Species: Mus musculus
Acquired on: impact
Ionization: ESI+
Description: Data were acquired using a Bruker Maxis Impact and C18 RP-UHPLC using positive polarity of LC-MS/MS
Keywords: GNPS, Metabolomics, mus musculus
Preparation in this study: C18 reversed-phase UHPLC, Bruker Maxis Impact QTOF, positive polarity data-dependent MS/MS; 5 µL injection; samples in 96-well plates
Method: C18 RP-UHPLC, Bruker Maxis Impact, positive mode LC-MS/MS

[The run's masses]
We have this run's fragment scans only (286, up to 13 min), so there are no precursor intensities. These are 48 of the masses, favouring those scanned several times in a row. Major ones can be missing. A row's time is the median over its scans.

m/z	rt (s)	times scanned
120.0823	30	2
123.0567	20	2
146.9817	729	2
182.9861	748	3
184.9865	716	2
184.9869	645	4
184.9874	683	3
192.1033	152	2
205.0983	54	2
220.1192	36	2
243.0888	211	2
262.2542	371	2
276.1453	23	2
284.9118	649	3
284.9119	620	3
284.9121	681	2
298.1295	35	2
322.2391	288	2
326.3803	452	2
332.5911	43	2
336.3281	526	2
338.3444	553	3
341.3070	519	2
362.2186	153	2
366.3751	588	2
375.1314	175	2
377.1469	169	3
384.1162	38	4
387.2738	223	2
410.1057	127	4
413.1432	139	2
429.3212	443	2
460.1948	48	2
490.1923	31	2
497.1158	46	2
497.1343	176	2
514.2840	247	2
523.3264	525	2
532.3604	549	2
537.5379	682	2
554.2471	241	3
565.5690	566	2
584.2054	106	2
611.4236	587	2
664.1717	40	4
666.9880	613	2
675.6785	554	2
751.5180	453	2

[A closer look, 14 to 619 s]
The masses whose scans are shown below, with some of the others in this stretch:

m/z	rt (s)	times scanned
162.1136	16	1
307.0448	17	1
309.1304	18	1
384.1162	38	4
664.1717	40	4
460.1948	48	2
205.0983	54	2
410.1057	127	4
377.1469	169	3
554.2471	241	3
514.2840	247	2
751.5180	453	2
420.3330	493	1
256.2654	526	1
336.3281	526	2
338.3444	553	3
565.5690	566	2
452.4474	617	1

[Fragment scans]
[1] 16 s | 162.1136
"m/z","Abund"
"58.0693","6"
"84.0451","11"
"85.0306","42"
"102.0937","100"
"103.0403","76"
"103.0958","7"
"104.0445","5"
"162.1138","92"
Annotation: Ion formula C7H16NO3+; adduct and structure open. This scan alone may not settle the call.

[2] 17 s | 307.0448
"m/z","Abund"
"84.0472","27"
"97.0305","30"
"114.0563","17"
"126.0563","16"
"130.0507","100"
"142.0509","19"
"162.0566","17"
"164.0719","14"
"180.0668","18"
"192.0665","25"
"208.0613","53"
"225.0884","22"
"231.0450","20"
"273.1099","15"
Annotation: Tentative composition C10H12KN4O5+. This ion alone may not settle the call.
Peaks:
- m/z 97.0305 C5H5O2+
- m/z 114.0563 C5H8NO2+
- m/z 126.0563 C6H8NO2+
- m/z 130.0507 C5H8NO3+
- m/z 142.0509 C6H8NO3+
- m/z 162.0566 C9H8NO2+
- m/z 164.0719 C9H10NO2+
- m/z 180.0668 C9H10NO3+

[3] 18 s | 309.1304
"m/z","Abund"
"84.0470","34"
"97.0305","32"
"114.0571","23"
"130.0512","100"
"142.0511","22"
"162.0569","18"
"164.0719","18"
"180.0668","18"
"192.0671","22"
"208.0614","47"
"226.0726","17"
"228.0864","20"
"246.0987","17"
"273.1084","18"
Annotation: [M+H]+ of C11H20N2O8; best candidate, uncertain: NC(=O)CCC(NCC(=O)C(O)C(O)C(O)CO)C(=O)O. Likely class: Carboxylic acids and derivatives.
Peaks:
- m/z 97.0305 C5H5O2+
- m/z 114.0571 C5H8NO2+
- m/z 130.0512 C5H8NO3+
- m/z 142.0511 C6H8NO3+
- m/z 162.0569 C9H8NO2+
- m/z 164.0719 C9H10NO2+
- m/z 180.0668 C9H10NO3+
- m/z 192.0671 C10H10NO3+
- m/z 208.0614 C10H10NO4+
- m/z 226.0726 C10H12NO5+
- m/z 246.0987 C10H16NO6+ loss of CH5NO2
- m/z 273.1084 C11H17N2O6+ loss of 2 H2O
Structure candidates for C11H20N2O8 [M+H]+, most likely first:
- 55% NC(=O)CCC(NCC(=O)C(O)C(O)C(O)CO)C(=O)O
- 45% something else

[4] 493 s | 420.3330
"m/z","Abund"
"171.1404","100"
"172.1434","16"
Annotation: [M+NH4]+ of C22H42O6; a weak lead is Triethylene glycol bis(2-ethylhexanoate), CCCCC(CC)C(=O)OCCOCCOCCOC(=O)C(CC)CCCC or something close to it.
Peaks:
- m/z 171.1404 C10H19O2+
Structure candidates for C22H42O6 [M+NH4]+, most likely first:
- 23% Triethylene glycol bis(2-ethylhexanoate), CCCCC(CC)C(=O)OCCOCCOCCOC(=O)C(CC)CCCC
- 77% something else

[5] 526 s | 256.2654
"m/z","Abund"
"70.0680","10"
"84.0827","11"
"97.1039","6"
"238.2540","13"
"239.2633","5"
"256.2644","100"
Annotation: Ion C16H34NO+, likely [M+H]+ of C16H33NO; structure open.
Peaks:
- m/z 84.0827 C5H10N+
- m/z 238.2540 C16H32N+ loss of H2O
- m/z 256.2644 precursor
Structure candidates for C16H33NO [M+H]+, most likely first:
- 11% 1-dodecyl-1-oxidopyrrolidin-1-ium, CCCCCCCCCCCC[N+]1([O-])CCCC1
- 89% something else

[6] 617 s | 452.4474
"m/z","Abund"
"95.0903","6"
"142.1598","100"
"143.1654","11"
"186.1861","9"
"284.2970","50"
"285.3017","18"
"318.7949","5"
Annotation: Tentative composition C29H58NO2+.
Peaks:
- m/z 142.1598 C9H20N+
- m/z 186.1861 C11H24NO+
- m/z 284.2970 C18H38NO+

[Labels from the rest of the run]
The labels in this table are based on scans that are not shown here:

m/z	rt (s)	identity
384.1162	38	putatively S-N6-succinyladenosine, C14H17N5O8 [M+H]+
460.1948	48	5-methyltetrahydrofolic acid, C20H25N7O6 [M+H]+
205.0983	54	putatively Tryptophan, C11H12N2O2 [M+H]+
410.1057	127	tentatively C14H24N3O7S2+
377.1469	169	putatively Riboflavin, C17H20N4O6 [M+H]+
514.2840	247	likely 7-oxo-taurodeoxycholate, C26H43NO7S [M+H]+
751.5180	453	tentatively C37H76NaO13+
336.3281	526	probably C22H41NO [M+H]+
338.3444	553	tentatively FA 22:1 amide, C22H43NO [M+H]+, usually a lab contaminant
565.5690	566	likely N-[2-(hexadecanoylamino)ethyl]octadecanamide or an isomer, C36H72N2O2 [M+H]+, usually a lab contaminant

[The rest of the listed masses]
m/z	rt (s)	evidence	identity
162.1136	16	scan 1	probably C7H16NO3+
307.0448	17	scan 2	tentatively C10H12KN4O5+
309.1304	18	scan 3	tentatively NC(=O)CCC(NCC(=O)C(O)C(O)C(O)CO)C(=O)O, C11H20N2O8 [M+H]+
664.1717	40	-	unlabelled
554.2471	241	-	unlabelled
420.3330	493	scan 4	tentatively Triethylene glycol bis(2-ethylhexanoate) or an isomer, C22H42O6 [M+NH4]+, usually a lab contaminant
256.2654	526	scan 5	probably C16H33NO [M+H]+
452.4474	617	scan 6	tentatively C29H58NO2+